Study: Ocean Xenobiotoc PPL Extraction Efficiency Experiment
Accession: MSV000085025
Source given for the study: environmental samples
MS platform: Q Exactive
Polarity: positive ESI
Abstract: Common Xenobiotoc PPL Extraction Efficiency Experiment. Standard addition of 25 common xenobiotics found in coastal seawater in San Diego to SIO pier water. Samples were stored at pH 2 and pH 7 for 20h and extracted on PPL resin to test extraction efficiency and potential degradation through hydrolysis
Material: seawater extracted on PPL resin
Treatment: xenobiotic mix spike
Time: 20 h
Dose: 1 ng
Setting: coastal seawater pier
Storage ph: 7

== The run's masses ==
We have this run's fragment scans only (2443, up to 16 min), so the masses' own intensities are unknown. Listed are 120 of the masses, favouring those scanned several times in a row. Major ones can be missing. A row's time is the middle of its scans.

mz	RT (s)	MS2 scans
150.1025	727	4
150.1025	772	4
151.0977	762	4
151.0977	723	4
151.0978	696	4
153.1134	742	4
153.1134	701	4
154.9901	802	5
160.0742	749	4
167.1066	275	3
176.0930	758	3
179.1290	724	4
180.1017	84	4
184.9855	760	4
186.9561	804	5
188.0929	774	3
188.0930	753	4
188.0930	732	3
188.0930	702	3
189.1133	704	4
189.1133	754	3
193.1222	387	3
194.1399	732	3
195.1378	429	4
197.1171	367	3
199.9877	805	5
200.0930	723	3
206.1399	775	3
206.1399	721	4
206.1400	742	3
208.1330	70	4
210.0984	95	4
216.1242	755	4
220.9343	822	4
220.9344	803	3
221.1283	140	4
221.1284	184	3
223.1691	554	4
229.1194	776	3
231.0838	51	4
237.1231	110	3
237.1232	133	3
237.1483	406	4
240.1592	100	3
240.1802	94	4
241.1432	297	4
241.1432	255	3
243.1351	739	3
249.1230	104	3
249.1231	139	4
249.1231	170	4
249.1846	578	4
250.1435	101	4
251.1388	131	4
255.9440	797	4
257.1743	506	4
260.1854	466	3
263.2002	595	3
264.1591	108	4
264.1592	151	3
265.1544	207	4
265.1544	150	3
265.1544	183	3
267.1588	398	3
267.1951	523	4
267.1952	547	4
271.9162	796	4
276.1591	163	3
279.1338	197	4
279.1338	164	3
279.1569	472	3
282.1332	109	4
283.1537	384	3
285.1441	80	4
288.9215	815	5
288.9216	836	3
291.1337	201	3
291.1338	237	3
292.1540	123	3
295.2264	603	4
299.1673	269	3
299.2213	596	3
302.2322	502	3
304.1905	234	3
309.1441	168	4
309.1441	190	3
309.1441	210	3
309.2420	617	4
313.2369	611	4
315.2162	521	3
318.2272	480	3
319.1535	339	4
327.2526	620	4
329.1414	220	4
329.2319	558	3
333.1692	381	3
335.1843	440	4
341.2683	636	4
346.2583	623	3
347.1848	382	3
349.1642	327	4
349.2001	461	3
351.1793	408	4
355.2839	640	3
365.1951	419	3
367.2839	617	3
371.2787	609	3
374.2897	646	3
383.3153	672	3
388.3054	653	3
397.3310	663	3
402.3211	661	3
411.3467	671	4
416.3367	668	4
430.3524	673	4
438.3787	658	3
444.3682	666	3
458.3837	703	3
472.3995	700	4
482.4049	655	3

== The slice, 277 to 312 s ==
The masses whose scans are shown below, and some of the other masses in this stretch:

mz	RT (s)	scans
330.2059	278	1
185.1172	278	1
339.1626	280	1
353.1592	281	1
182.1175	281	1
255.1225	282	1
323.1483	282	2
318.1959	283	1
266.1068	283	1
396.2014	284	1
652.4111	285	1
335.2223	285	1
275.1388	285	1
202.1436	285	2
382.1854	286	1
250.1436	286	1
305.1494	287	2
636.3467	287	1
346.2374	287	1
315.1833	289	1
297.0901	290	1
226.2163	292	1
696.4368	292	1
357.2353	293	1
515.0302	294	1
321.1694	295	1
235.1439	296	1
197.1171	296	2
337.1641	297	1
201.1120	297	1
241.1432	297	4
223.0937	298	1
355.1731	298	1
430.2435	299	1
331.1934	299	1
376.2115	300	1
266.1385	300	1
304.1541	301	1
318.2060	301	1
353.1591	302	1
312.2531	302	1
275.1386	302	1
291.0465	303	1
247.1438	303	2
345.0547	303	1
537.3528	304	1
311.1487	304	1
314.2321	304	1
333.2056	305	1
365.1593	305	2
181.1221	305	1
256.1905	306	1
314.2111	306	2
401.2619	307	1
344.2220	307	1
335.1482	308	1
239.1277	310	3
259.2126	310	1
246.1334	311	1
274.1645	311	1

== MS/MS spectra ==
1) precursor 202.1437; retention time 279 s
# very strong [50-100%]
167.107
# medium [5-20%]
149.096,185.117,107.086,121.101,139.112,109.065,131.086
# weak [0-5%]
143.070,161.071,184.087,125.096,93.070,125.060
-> Level 3: related to the [M+NH4]+ ion of gamma-Octanolactone, CCCCC1CCC(=O)O1, with +C2H2O (+42.0106 Da). Ion C10H20NO3+, neutral C10H16O3. Treat the relationship as a lead only.
Annotated peaks: 185.117 C10H17O3+; 167.107 C10H15O2+; 149.096 C10H13O+; 139.112 C9H15O+; 125.096 C8H13O+; 125.060 C7H9O2+; 109.065 C7H9O+; 107.086 C8H11+

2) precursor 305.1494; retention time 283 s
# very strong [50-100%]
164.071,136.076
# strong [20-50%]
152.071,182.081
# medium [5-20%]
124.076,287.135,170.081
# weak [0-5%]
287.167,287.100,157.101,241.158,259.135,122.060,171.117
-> The ion is C16H21N2O4+. Estimated probability 1.00. Likely class: Pyridines and derivatives.
Annotated peaks: 182.081 C9H12NO3+; 170.081 C8H12NO3+; 164.071 C9H10NO2+; 152.071 C8H10NO2+; 136.076 C8H10NO+; 124.076 C7H10NO+

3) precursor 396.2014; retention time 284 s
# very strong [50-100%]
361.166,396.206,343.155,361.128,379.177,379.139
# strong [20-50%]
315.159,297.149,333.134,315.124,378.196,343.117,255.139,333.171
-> Neutral losses: NH3 to 379.177, H2O + NH3 to 361.166.

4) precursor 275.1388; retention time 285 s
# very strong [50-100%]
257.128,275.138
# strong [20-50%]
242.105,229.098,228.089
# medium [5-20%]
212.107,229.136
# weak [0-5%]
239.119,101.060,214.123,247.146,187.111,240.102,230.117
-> Ion C15H19N2O3+, likely [M+H]+ of C15H18N2O3; structure open. Estimated probability 0.92.
Annotated peaks: 275.138 C15H19N2O3+ (precursor); 257.128 C15H17N2O2+; 242.105 C14H14N2O2+•; 239.119 C15H15N2O+; 229.098 C13H13N2O2+; 228.089 C13H12N2O2+•; 212.107 C14H14NO+

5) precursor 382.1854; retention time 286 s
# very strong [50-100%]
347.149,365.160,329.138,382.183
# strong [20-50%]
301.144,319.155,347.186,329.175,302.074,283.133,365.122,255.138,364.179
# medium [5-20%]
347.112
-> Formula candidates: C19H28NO7+ 0.66. If right, neutral C19H24O7, [M+NH4]+. If C19H28NO7+: fragment formulas: 365.160 C19H25O7+, 347.149 C19H23O6+, 329.138 C19H21O5+, 319.155 C18H23O5+, 301.144 C18H21O4+, 283.133 C18H19O3+, 255.138 C17H19O2+. Neutral losses: NH3 to 365.160, H2O + NH3 to 347.149.

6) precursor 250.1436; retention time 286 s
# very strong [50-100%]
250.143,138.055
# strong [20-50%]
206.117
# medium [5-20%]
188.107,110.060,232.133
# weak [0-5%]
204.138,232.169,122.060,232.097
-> The ion is C14H20NO3+. Estimated probability 0.99.
Annotated peaks: 250.143 C14H20NO3+ (precursor); 232.133 C14H18NO2+; 206.117 C12H16NO2+; 204.138 C13H18NO+; 188.107 C12H14NO+; 138.055 C7H8NO2+; 110.060 C6H8NO+

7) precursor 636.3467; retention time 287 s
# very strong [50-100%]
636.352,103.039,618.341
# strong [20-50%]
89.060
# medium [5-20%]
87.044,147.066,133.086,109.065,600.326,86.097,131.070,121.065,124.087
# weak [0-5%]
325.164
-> Small ions: 147.066 C6H11O4+, 131.070 C6H11O3+, 124.087 C6H10N3+, 121.065 C8H9O+, 109.065 C7H9O+, 103.039 C4H7O3+, 89.060 C4H9O2+, 87.044 C4H7O2+, 86.097 C5H12N+.

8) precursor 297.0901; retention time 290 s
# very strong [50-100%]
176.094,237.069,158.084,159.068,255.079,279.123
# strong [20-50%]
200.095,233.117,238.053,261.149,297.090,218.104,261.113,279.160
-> Tentative composition C13H17N2O4S+. The call may need more than this one scan. Estimated probability 0.60.
Chance of each structure for C13H16N2O4S [M+H]+: 0.12 O=C(Cc1ccccc1)NCC(=O)NC(CS)C(=O)O (in silico); 0.88 other
Annotated peaks: 297.090 C13H17N2O4S+ (precursor); 255.079 C11H15N2O3S+; 238.053 C11H12NO3S+; 237.069 C11H13N2O2S+; 218.104 C12H14N2O2+•; 200.095 C12H12N2O+•; 176.094 C10H12N2O+•; 159.068 C10H9NO+•; 158.084 C10H10N2+•

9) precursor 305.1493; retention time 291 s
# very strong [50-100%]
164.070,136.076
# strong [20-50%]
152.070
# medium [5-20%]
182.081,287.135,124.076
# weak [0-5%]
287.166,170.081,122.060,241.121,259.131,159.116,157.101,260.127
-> The ion is C16H21N2O4+. Estimated probability 1.00. Likely class: Pyridines and derivatives.
Annotated peaks: 182.081 C9H12NO3+; 170.081 C8H12NO3+; 164.070 C9H10NO2+; 152.070 C8H10NO2+; 136.076 C8H10NO+; 124.076 C7H10NO+

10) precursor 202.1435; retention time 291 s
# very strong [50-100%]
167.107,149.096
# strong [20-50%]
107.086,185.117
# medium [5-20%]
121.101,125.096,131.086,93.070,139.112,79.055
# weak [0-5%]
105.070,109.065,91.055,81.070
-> Level 3: related to the [M+NH4]+ ion of a known compound, CC(C)(O)C1CC=C(CCO)C(O)C1, with -CH4 (-16.0313 Da). So [M+NH4]+ of C10H16O3. The formula is firmer than the structure.
Annotated peaks: 167.107 C10H15O2+; 149.096 C10H13O+; 131.086 C10H11+; 125.096 C8H13O+; 109.065 C7H9O+; 107.086 C8H11+; 105.070 C8H9+; 93.070 C7H9+; 91.055 C7H7+; 81.070 C6H9+; 79.055 C6H7+

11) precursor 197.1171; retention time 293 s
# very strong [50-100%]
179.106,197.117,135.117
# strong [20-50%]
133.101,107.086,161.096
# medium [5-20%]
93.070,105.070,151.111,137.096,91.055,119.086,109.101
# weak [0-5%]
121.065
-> Neutral formula C11H16O3 ([M+H]+); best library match Loliolide, SMILES CC1(C)CC(O)CC2(C)OC(=O)C=C12. A positional isomer or stereoisomer could give the same spectrum. Belongs to Benzofurans.
Annotated peaks: 197.117 C11H17O3+ (precursor); 179.106 C11H15O2+; 161.096 C11H13O+; 151.111 C10H15O+; 137.096 C9H13O+; 135.117 C10H15+; 121.065 C8H9O+; 119.086 C9H11+; 109.101 C8H13+; 107.086 C8H11+; 105.070 C8H9+; 93.070 C7H9+; 91.055 C7H7+

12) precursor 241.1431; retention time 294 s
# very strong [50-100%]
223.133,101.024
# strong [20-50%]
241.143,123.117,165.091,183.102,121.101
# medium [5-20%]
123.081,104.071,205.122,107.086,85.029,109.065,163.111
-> Ion C13H21O4+, likely [M+H]+ of C13H20O4; structure open. Estimated probability 0.93.
Annotated peaks: 241.143 C13H21O4+ (precursor); 223.133 C13H19O3+; 205.122 C13H17O2+; 183.102 C10H15O3+; 165.091 C10H13O2+; 163.111 C11H15O+; 123.117 C9H15+; 109.065 C7H9O+; 107.086 C8H11+; 101.024 C4H5O3+; 85.029 C4H5O2+

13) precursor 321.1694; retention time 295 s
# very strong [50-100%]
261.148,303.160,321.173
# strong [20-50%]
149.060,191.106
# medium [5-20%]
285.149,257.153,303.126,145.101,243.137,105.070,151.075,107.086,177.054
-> Neutral losses: H2O to 303.160, 2 H2O to 285.149, C2H4O2 to 261.148, CH2O2 + H2O to 257.153. Small ions: 107.086 C8H11+, 105.070 C8H9+.

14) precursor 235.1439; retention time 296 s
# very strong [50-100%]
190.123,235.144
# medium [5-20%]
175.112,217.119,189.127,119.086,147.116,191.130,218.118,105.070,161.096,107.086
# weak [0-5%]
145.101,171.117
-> Ion C13H19N2O2+, likely [M+H]+ of C13H18N2O2; structure open. Estimated probability 0.86.
Annotated peaks: 235.144 C13H19N2O2+ (precursor); 218.118 C13H16NO2+; 190.123 C12H16NO+; 175.112 C12H15O+; 161.096 C11H13O+; 147.116 C11H15+; 119.086 C9H11+; 107.086 C8H11+; 105.070 C8H9+

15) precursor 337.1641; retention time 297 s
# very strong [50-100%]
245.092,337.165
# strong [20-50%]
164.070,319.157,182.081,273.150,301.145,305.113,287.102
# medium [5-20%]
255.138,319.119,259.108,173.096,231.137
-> Ion C18H25O6+, likely [M+H]+ of C18H24O6; structure open.

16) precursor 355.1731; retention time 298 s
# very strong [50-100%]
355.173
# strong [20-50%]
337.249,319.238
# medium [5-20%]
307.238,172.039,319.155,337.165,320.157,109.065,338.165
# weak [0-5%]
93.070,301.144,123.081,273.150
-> Tentative composition C16H28NaO7+. The call may need more than this one scan.

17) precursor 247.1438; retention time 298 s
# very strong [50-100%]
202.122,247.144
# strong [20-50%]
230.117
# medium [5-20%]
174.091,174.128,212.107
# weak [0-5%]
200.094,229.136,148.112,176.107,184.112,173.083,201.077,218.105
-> The ion is C14H19N2O2+. Estimated probability 1.00.
Annotated peaks: 247.144 C14H19N2O2+ (precursor); 230.117 C14H16NO2+; 212.107 C14H14NO+; 202.122 C13H16NO+; 174.128 C12H16N+; 174.091 C11H12NO+

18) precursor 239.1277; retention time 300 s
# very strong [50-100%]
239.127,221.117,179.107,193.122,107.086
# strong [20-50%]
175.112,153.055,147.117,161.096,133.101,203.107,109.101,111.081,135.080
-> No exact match. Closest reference: artemisinin, CC1CCC2C(C)C(=O)OC3OC4(C)CCC1C32OO4 ([M+H-H2O]+ 265.1434), shifted by -26.0157 (-C2H2). Ion formula C13H19O4+. The formula is firmer than the structure.
Annotated peaks: 239.127 C13H19O4+ (precursor); 221.117 C13H17O3+; 203.107 C13H15O2+; 193.122 C12H17O2+; 179.107 C11H15O2+; 175.112 C12H15O+; 161.096 C11H13O+; 147.117 C11H15+; 135.080 C9H11O+; 107.086 C8H11+

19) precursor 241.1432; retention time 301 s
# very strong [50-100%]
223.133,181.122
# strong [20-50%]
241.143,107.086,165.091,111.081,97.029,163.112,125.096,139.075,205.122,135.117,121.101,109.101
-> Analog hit: 2-((1S)-1-Hydroxypentyl)-4-methoxy-2,3-dihydropyran-6-one | CCCCC(O)C1CC(OC)=CC(=O)O1 | [M+H]+ | delta +26.0157 | +C2H2. Likely C13H20O4, observed as [M+H]+. The formula is firmer than the structure.
Annotated peaks: 241.143 C13H21O4+ (precursor); 223.133 C13H19O3+; 205.122 C13H17O2+; 181.122 C11H17O2+; 165.091 C10H13O2+; 163.112 C11H15O+; 139.075 C8H11O2+; 135.117 C10H15+; 125.096 C8H13O+; 111.081 C7H11O+; 109.101 C8H13+; 107.086 C8H11+

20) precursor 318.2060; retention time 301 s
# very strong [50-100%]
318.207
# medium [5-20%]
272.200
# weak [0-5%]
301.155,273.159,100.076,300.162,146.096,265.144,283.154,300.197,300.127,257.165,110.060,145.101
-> The ion is C19H28NO3+. Estimated probability 0.99.
Annotated peaks: 318.207 C19H28NO3+ (precursor); 300.197 C19H26NO2+; 272.200 C18H26NO+; 146.096 C10H12N+; 110.060 C6H8NO+; 100.076 C5H10NO+

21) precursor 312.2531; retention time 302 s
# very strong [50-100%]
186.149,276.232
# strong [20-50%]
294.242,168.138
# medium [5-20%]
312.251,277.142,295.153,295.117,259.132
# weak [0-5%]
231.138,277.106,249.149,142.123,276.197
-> Ion C18H34NO3+, likely [M+H]+ of C18H33NO3; structure open. Estimated probability 0.84.
Annotated peaks: 312.251 C18H34NO3+ (precursor); 276.232 C18H30NO+; 186.149 C10H20NO2+; 168.138 C10H18NO+; 142.123 C8H16NO+

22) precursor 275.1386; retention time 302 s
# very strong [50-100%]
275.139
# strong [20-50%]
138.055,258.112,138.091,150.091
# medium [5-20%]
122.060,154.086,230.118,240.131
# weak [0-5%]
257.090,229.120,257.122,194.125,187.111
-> Ion C15H19N2O3+, likely [M+H]+ of C15H18N2O3; structure open. Estimated probability 0.94.
Annotated peaks: 275.139 C15H19N2O3+ (precursor); 258.112 C15H16NO3+; 230.118 C14H16NO2+; 187.111 C13H15O+; 154.086 C8H12NO2+; 150.091 C9H12NO+; 138.091 C8H12NO+; 138.055 C7H8NO2+; 122.060 C7H8NO+

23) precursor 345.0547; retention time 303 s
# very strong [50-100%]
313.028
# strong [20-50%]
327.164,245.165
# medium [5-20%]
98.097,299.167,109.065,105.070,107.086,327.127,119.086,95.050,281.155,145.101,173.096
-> Neutral losses: CH4O to 313.028. Small ions: 119.086 C9H11+, 109.065 C7H9O+, 107.086 C8H11+, 105.070 C8H9+, 98.097 C6H12N+.

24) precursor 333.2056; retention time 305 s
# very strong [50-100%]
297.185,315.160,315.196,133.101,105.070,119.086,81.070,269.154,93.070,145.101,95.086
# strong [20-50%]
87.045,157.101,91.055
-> Ion C20H29O4+, likely [M+H]+ of C20H28O4; structure open. Estimated probability 0.84.
Annotated peaks: 315.196 C20H27O3+; 297.185 C20H25O2+; 269.154 C18H21O2+; 157.101 C12H13+; 119.086 C9H11+; 105.070 C8H9+; 95.086 C7H11+; 93.070 C7H9+; 91.055 C7H7+; 87.045 C4H7O2+; 81.070 C6H9+

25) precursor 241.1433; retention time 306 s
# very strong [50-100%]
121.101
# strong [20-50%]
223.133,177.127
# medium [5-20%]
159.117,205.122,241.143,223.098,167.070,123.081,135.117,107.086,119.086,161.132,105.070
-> Ion C13H21O4+, likely [M+H]+ of C13H20O4; structure open. Estimated probability 0.97.
Annotated peaks: 241.143 C13H21O4+ (precursor); 223.133 C13H19O3+; 205.122 C13H17O2+; 177.127 C12H17O+; 167.070 C9H11O3+; 161.132 C12H17+; 159.117 C12H15+; 135.117 C10H15+; 119.086 C9H11+; 107.086 C8H11+; 105.070 C8H9+

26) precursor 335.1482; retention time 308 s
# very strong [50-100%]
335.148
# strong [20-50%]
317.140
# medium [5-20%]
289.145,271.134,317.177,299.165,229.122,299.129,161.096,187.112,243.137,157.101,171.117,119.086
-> Ion C18H23O6+, likely [M+H]+ of C18H22O6; structure open. Estimated probability 0.74.
Annotated peaks: 335.148 C18H23O6+ (precursor); 317.140 C18H21O5+; 299.129 C18H19O4+; 289.145 C17H21O4+; 271.134 C17H19O3+; 229.122 C15H17O2+; 187.112 C13H15O+; 171.117 C13H15+; 161.096 C11H13O+; 157.101 C12H13+; 119.086 C9H11+

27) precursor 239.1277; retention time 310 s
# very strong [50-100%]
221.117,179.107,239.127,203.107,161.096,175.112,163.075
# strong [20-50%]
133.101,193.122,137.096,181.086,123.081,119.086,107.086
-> Level 3: related to the [M+H-H2O]+ ion of artemisinin, CC1CCC2C(C)C(=O)OC3OC4(C)CCC1C32OO4, with -C2H2 (-26.0157 Da). Ion formula C13H19O4+. The link is tentative.
Annotated peaks: 239.127 C13H19O4+ (precursor); 221.117 C13H17O3+; 203.107 C13H15O2+; 193.122 C12H17O2+; 181.086 C10H13O3+; 179.107 C11H15O2+; 175.112 C12H15O+; 163.075 C10H11O2+; 161.096 C11H13O+; 137.096 C9H13O+; 119.086 C9H11+; 107.086 C8H11+

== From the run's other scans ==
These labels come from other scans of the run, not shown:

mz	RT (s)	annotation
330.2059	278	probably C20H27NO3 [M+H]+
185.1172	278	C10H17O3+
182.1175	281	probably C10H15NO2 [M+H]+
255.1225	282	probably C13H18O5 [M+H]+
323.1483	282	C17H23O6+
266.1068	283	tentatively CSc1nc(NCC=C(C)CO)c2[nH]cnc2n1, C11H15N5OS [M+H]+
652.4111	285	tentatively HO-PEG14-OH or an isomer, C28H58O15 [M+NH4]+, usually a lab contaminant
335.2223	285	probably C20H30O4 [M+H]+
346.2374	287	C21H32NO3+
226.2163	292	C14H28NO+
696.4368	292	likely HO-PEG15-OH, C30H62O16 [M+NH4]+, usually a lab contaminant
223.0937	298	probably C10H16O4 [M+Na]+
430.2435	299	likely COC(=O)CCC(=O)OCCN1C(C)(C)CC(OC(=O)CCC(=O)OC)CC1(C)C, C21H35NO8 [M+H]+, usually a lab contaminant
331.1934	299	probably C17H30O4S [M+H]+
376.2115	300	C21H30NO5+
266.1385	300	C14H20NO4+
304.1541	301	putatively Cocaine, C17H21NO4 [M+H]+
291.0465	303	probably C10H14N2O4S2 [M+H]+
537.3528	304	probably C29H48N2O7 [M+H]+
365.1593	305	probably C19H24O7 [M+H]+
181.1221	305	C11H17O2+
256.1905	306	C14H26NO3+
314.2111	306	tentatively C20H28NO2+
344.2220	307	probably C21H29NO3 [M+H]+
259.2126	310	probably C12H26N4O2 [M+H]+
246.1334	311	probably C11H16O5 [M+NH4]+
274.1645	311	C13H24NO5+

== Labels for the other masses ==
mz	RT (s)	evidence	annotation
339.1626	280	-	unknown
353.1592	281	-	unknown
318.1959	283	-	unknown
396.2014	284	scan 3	unknown
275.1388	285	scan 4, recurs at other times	probably C15H18N2O3 [M+H]+ (perhaps background, or a peak's tail)
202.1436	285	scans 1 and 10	probably C10H16O3 [M+NH4]+
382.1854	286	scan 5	unknown
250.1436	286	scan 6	C14H20NO3+
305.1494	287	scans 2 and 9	C16H21N2O4+
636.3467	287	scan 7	unknown
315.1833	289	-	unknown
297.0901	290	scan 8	tentatively C13H17N2O4S+
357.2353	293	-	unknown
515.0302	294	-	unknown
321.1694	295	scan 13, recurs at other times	unknown (perhaps background, or a peak's tail)
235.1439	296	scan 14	probably C13H18N2O2 [M+H]+
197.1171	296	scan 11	putatively Loliolide, C11H16O3 [M+H]+
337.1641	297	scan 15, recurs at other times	probably C18H24O6 [M+H]+ (perhaps background, or a peak's tail)
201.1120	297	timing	probably [M+H]+ of the molecule that gives 223.0937 (C10H16O4)
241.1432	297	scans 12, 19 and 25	probably C13H20O4 [M+H]+
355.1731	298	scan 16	tentatively C16H28NaO7+
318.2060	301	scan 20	C19H28NO3+
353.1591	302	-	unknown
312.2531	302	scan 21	probably C18H33NO3 [M+H]+
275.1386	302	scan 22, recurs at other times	probably C15H18N2O3 [M+H]+ (perhaps background, or a peak's tail)
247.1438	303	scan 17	C14H19N2O2+
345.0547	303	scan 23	unknown
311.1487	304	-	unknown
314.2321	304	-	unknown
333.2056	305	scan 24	probably C20H28O4 [M+H]+
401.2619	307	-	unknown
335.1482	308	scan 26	probably C18H22O6 [M+H]+
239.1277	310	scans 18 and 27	C13H19O4+

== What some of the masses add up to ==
- At 298 s, 2 masses probably come from one molecule, C10H16O4: 223.0937 [M+Na]+ and 201.1120 [M+H]+.